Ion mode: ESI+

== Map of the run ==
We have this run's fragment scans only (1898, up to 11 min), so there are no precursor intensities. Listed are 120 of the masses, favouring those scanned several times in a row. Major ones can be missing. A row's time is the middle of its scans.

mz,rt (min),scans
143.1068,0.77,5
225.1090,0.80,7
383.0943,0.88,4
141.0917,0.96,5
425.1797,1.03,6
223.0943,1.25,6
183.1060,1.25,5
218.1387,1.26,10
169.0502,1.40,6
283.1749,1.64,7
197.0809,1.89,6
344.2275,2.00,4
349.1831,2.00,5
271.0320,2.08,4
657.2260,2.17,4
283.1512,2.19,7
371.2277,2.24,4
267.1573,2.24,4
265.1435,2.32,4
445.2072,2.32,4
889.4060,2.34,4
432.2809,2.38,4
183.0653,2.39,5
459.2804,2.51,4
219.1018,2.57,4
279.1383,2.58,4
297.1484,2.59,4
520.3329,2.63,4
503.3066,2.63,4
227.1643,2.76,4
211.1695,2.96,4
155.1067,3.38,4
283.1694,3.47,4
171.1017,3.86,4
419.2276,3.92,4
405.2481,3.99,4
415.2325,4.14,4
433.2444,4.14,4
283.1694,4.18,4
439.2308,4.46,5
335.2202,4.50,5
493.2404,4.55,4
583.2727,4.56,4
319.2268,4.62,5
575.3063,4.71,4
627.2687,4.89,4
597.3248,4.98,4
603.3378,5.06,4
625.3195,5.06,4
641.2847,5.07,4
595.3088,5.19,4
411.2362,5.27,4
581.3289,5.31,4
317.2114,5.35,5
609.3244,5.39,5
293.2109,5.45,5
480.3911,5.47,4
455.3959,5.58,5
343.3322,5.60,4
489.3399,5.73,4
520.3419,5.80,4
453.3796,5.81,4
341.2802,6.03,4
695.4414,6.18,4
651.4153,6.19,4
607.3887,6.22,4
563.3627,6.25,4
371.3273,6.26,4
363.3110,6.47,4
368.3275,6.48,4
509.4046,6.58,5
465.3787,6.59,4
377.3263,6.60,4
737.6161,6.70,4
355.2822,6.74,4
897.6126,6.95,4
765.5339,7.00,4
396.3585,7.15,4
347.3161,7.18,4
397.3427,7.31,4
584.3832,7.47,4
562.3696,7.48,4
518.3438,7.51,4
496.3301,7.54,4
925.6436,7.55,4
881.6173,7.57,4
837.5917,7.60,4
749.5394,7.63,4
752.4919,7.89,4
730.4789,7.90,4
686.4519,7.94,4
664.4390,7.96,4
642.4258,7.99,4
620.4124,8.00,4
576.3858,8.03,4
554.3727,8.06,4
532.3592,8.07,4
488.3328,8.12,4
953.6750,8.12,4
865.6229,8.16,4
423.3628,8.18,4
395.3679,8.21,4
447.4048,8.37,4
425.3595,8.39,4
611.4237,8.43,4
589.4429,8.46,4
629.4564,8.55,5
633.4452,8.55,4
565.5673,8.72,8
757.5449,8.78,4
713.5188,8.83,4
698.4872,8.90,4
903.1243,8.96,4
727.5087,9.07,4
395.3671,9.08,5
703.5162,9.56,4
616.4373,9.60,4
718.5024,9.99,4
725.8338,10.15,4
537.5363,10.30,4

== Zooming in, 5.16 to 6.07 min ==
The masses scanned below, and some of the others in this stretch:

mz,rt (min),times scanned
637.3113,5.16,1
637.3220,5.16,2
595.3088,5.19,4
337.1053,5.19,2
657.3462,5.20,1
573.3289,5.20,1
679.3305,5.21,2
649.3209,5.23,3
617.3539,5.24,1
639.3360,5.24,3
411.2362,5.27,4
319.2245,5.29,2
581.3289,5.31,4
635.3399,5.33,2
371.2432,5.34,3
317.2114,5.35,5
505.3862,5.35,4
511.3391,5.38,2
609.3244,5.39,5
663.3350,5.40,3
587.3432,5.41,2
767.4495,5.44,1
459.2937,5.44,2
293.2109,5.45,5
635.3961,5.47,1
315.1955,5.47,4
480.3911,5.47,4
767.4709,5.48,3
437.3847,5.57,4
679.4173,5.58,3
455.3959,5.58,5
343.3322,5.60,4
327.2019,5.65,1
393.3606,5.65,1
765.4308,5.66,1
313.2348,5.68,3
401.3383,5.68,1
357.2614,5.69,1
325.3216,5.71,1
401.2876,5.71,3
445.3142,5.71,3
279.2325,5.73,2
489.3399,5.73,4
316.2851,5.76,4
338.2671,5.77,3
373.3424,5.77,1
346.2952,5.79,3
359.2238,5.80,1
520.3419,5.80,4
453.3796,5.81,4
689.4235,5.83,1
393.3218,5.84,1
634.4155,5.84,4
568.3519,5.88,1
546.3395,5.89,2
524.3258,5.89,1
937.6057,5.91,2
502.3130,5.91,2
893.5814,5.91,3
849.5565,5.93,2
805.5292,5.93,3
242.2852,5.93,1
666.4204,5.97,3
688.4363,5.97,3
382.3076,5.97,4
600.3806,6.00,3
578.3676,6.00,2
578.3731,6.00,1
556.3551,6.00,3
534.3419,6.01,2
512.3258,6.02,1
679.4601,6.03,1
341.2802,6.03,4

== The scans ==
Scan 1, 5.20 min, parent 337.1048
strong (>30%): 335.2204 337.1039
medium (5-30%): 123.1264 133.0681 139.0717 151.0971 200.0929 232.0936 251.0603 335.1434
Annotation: Best ion formula, uncertain: C18H18NaO5+. A better scan would help confirm this.

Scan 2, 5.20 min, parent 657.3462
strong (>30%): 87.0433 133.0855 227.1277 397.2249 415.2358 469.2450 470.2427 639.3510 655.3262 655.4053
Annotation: By mass alone: 87.0433 C4H7O2+. Formula: undetermined. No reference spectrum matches.

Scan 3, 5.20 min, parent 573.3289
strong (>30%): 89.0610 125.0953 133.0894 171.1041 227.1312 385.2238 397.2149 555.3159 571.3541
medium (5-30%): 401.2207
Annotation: Best ion formula, uncertain: C30H45N4O7+. A better scan would help confirm this. Estimated probability 0.74.
Peaks: 555.3159 = C30H43N4O6+ loss of H2O | 401.2207 = C23H31NO5+• | 397.2149 = C28H29O2+ | 385.2238 = C21H29N4O3+ | 171.1041 = C12H13N+• | 125.0953 = C8H13O+

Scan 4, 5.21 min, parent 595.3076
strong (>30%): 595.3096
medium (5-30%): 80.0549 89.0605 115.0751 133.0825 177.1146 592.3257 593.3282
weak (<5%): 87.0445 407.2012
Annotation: Best ion formula, uncertain: C30H44N4NaO7+. This ion alone may not settle the call. Estimated probability 0.66.
Peaks: 595.3096 = C30H44N4NaO7+ (precursor) | 115.0751 = C6H11O2+ | 87.0445 = C4H7O2+

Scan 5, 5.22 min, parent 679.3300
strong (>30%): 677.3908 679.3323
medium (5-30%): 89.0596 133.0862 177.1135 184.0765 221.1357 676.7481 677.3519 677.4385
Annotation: By mass alone: 133.0862 C6H13O3+, 89.0596 C4H9O2+. Formula: undetermined. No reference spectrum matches.

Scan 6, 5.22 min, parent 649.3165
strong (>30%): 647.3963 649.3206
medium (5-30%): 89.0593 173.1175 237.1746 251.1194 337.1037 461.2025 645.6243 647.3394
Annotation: By mass alone: 173.1175 C9H17O3+, 89.0593 C4H9O2+. Formula: undetermined. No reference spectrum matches.

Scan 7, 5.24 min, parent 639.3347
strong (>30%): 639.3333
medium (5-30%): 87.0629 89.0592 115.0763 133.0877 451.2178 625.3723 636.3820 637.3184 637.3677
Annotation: Best ion formula, uncertain: C31H52NaO12+. A better scan would help confirm this.

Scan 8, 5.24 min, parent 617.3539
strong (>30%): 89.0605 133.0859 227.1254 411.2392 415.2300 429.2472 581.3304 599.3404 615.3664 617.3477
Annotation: Composition C31H53O12+; not identified further. A better scan would help confirm this.

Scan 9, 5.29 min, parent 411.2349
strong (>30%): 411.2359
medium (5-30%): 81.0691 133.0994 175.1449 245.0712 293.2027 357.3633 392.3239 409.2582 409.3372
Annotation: Composition C20H36NaO7+; not identified further. This ion alone may not settle the call.

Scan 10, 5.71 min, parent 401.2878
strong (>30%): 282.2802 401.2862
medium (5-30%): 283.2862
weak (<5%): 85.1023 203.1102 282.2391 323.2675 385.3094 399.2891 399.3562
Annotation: Best ion formula, uncertain: C20H42NaO6+. This ion alone may not settle the call.

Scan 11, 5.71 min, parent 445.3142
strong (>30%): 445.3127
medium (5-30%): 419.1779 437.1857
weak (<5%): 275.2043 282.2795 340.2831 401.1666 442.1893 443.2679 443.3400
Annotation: Best ion formula, uncertain: C22H46NaO7+. This ion alone may not settle the call.

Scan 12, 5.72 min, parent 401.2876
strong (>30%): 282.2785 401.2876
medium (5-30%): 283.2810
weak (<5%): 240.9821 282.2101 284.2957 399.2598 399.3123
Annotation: Composition C20H42NaO6+; not identified further. This ion alone may not settle the call.

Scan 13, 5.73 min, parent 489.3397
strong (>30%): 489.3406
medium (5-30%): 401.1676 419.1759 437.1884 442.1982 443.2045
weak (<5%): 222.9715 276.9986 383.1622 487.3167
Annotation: Composition C24H50NaO8+; not identified further. This ion alone may not settle the call.

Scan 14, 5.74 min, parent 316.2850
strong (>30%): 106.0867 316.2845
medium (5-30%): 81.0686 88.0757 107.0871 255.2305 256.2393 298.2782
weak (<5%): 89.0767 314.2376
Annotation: Ion C18H38NO3+, likely [M+H]+ of C18H37NO3; structure open. A better scan would help confirm this. Estimated probability 0.82.
Peaks: 316.2845 = C18H38NO3+ (precursor) | 255.2305 = C16H31O2+ loss of C2H7NO | 106.0867 = C4H12NO2+ | 88.0757 = C4H10NO+
Ranked candidates for C18H37NO3 [M+H]+: N,N-bis(2-hydroxyethyl)tetradecanamide, CCCCCCCCCCCCCC(=O)N(CCO)CCO: 0.17 | something else: 0.83

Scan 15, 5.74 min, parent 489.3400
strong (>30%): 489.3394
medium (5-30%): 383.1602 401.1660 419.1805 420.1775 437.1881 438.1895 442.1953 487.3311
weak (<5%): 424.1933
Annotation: Composition C24H50NaO8+; not identified further. This ion alone may not settle the call.

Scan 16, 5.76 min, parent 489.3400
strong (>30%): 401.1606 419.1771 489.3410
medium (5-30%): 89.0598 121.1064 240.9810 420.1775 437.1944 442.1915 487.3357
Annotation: Composition C24H50NaO8+; not identified further. This ion alone may not settle the call. Some main peaks are unassigned, so the spectrum may be mixed.

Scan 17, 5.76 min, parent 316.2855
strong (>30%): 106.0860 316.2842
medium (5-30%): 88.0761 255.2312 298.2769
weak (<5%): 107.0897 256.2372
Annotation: [M+H]+ of C18H37NO3; probably N,N-bis(2-hydroxyethyl)tetradecanamide, CCCCCCCCCCCCCC(=O)N(CCO)CCO or a near isomer. Estimated probability 0.73. Likely class: Fatty Acyls.
Peaks: 316.2842 = C18H38NO3+ (precursor) | 255.2312 = C16H31O2+ loss of C2H7NO | 106.0860 = C4H12NO2+ | 88.0761 = C4H10NO+

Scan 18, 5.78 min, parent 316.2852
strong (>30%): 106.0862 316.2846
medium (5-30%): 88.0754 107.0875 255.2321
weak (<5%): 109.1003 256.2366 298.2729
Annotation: [M+H]+ of C18H37NO3; probably N,N-bis(2-hydroxyethyl)tetradecanamide, CCCCCCCCCCCCCC(=O)N(CCO)CCO or a near isomer. Estimated probability 0.73. Likely class: Fatty Acyls.
Peaks: 316.2846 = C18H38NO3+ (precursor) | 298.2729 = C18H36NO2+ loss of H2O | 255.2321 = C16H31O2+ loss of C2H7NO | 106.0862 = C4H12NO2+ | 88.0754 = C4H10NO+

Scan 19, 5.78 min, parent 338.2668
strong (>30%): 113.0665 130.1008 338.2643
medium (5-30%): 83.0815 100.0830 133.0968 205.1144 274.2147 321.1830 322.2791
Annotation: Elutes with scan 17, and the two masses fit one molecule, C18H37NO3, as [M+H]+ there and [M+Na]+ here. That would make the ion C18H37NNaO3+.

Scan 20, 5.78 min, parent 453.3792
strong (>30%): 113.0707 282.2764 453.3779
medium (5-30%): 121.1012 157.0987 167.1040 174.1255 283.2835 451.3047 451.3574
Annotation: By mass alone: 121.1012 C9H13+, 113.0707 C5H9N2O+. Formula: undetermined. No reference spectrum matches.

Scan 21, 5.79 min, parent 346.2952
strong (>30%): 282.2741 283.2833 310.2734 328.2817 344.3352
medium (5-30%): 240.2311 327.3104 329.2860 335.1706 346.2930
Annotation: Composition C19H40NO4+; not identified further. A better scan would help confirm this.

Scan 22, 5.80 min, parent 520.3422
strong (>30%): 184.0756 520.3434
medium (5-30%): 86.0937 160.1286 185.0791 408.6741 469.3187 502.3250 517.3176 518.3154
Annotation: Formula: undetermined. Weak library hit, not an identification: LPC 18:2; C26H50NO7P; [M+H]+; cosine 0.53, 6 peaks.

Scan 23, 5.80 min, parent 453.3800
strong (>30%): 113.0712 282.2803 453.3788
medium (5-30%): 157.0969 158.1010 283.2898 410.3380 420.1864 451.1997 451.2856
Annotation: By mass alone: 157.0969 C7H13N2O2+, 113.0712 C5H9N2O+. Formula: undetermined. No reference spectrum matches.

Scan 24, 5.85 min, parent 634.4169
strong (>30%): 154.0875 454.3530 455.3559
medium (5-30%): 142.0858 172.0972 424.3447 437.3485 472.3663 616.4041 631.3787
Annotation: Precursor loses H2O to 616.4041, C6H12O6 to 454.3530. By mass alone: 172.0972 C8H14NO3+, 142.0858 C7H12NO2+. Formula: undetermined. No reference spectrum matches.

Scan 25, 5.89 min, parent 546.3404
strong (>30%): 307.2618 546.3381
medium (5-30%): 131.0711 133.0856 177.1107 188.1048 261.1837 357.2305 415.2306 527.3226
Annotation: By mass alone: 133.0856 C6H13O3+. Formula: undetermined. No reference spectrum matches.

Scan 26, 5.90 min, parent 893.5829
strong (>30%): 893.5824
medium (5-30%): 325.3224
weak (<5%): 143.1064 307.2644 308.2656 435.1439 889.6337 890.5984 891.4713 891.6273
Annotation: By mass alone: 143.1064 C8H15O2+. Formula: undetermined. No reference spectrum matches.

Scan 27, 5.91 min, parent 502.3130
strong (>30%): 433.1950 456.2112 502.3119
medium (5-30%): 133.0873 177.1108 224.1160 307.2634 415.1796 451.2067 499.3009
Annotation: Best ion formula, uncertain: C27H45NNaO6+. A better scan would help confirm this.

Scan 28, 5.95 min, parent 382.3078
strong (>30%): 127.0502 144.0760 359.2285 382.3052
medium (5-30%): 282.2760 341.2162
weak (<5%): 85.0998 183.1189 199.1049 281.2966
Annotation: Best ion formula, uncertain: C21H40N3O3+. A better scan would help confirm this. Estimated probability 0.81.
Peaks: 382.3052 = C21H40N3O3+ (precursor) | 144.0760 = C5H10N3O2+ | 127.0502 = C5H7N2O2+

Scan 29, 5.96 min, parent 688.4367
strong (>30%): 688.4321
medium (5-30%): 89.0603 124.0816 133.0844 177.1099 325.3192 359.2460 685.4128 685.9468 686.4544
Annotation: By mass alone: 89.0603 C4H9O2+. Formula: undetermined. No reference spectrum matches.

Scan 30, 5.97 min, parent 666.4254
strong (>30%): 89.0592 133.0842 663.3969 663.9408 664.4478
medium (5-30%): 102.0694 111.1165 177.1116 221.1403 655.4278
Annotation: By mass alone: 111.1165 C8H15+, 89.0592 C4H9O2+. Formula: undetermined. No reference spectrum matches.

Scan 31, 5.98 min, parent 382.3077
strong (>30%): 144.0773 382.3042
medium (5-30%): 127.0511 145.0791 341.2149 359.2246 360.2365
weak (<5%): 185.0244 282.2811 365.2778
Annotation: Best ion formula, uncertain: C21H40N3O3+. A better scan would help confirm this. Estimated probability 0.79.
Peaks: 382.3042 = C21H40N3O3+ (precursor) | 144.0773 = C5H10N3O2+

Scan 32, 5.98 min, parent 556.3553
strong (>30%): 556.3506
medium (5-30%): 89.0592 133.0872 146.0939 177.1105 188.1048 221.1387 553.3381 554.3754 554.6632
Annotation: By mass alone: 89.0592 C4H9O2+. Formula: undetermined. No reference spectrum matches.

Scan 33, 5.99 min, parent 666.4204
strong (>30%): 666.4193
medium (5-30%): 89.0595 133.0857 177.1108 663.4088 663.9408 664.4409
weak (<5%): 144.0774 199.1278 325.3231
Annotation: By mass alone: 133.0857 C6H13O3+, 89.0595 C4H9O2+. Formula: undetermined. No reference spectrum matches.

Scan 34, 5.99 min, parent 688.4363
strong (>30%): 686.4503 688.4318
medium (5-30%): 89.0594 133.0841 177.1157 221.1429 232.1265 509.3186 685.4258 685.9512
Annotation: By mass alone: 89.0594 C4H9O2+. Formula: undetermined. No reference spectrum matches.

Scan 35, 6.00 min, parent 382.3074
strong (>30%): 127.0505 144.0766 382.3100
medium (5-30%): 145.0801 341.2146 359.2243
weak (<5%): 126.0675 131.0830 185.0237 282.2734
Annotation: Best ion formula, uncertain: C21H40N3O3+. A better scan would help confirm this. Estimated probability 0.79.
Peaks: 382.3100 = C21H40N3O3+ (precursor) | 144.0766 = C5H10N3O2+ | 127.0505 = C5H7N2O2+

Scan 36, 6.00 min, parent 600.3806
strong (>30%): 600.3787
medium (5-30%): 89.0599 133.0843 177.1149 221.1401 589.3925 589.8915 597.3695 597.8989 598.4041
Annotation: By mass alone: 89.0599 C4H9O2+. Formula: undetermined. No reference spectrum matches.

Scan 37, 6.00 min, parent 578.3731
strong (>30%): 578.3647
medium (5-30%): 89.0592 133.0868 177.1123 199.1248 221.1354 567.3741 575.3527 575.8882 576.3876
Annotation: By mass alone: 89.0592 C4H9O2+. Formula: undetermined. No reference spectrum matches.

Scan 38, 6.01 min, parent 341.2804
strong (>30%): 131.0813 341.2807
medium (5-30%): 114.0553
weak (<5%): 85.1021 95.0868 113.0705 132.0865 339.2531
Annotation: Ion C19H37N2O3+, likely [M+H]+ of C19H36N2O3; structure open. A better scan would help confirm this. Estimated probability 0.75.
Peaks: 341.2807 = C19H37N2O3+ (precursor) | 131.0813 = C5H11N2O2+ | 114.0553 = C5H8NO2+ | 113.0705 = C5H9N2O+

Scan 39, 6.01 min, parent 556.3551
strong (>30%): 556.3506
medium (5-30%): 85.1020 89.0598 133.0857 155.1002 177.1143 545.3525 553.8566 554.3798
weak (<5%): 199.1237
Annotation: By mass alone: 133.0857 C6H13O3+, 89.0598 C4H9O2+. Formula: undetermined. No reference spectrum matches.

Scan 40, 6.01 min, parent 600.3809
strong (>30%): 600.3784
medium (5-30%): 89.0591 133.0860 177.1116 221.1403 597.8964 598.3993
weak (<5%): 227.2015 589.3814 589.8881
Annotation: By mass alone: 133.0860 C6H13O3+, 89.0591 C4H9O2+. Formula: undetermined. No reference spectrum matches.

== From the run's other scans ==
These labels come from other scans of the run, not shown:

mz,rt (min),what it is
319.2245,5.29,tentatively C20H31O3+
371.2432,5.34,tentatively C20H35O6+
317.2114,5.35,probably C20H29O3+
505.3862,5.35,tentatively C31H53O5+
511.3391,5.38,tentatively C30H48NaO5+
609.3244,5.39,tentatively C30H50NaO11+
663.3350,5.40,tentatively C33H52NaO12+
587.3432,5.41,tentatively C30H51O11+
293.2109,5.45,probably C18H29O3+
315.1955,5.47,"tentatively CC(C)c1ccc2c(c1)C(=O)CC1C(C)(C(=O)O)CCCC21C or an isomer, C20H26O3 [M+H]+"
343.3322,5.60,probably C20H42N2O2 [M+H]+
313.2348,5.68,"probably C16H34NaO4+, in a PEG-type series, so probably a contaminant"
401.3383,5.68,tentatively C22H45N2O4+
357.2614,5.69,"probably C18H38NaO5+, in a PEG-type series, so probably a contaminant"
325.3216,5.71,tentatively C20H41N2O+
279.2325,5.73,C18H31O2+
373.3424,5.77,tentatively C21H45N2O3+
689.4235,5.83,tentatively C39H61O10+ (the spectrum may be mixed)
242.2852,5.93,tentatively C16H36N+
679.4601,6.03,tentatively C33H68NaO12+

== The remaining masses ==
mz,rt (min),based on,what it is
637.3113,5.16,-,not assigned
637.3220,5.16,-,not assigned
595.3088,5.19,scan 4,tentatively C30H44N4NaO7+
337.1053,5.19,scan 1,tentatively C18H18NaO5+
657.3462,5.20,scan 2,not assigned
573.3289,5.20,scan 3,tentatively C30H45N4O7+
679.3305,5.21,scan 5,not assigned
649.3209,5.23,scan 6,not assigned
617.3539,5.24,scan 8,probably C31H53O12+
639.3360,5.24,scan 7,tentatively C31H52NaO12+
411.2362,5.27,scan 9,probably C20H36NaO7+
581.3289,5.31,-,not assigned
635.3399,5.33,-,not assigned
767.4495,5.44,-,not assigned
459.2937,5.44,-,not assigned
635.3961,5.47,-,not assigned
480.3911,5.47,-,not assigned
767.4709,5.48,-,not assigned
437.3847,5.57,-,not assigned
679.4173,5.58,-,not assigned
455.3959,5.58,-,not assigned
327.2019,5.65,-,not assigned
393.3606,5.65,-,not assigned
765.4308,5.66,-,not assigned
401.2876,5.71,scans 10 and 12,"tentatively C20H42NaO6+, in a PEG-type series, so probably a contaminant"
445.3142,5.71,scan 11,"tentatively C22H46NaO7+, in a PEG-type series, so probably a contaminant"
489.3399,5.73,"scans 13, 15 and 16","probably C24H50NaO8+, in a PEG-type series, so probably a contaminant"
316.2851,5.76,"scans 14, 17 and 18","likely N,N-bis(2-hydroxyethyl)tetradecanamide or an isomer, C18H37NO3 [M+H]+, usually a lab contaminant"
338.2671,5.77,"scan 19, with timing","probably [M+Na]+ of the molecule that gives 316.2851 (likely N,N-bis(2-hydroxyethyl)tetradecanamide or an isomer), usually a lab contaminant"
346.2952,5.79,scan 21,probably C19H40NO4+
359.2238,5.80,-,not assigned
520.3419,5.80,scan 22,not assigned
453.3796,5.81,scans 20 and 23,not assigned
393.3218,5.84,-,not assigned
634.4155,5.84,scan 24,not assigned
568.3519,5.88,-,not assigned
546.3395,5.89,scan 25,not assigned
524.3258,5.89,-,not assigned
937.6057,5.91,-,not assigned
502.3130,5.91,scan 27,tentatively C27H45NNaO6+
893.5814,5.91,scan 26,not assigned
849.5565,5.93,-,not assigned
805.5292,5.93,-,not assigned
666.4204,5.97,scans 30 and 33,not assigned
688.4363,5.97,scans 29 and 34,not assigned
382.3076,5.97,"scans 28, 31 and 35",tentatively C21H40N3O3+
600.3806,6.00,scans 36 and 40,not assigned
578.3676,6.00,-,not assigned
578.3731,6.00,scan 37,not assigned
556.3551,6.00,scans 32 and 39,not assigned
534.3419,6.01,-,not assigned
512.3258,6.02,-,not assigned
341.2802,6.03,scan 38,probably C19H36N2O3 [M+H]+

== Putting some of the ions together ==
- At 5.76 min, 2 masses probably come from one molecule, likely N,N-bis(2-hydroxyethyl)tetradecanamide or an isomer (C18H37NO3), usually a lab contaminant: 316.2851 [M+H]+ and 338.2671 [M+Na]+.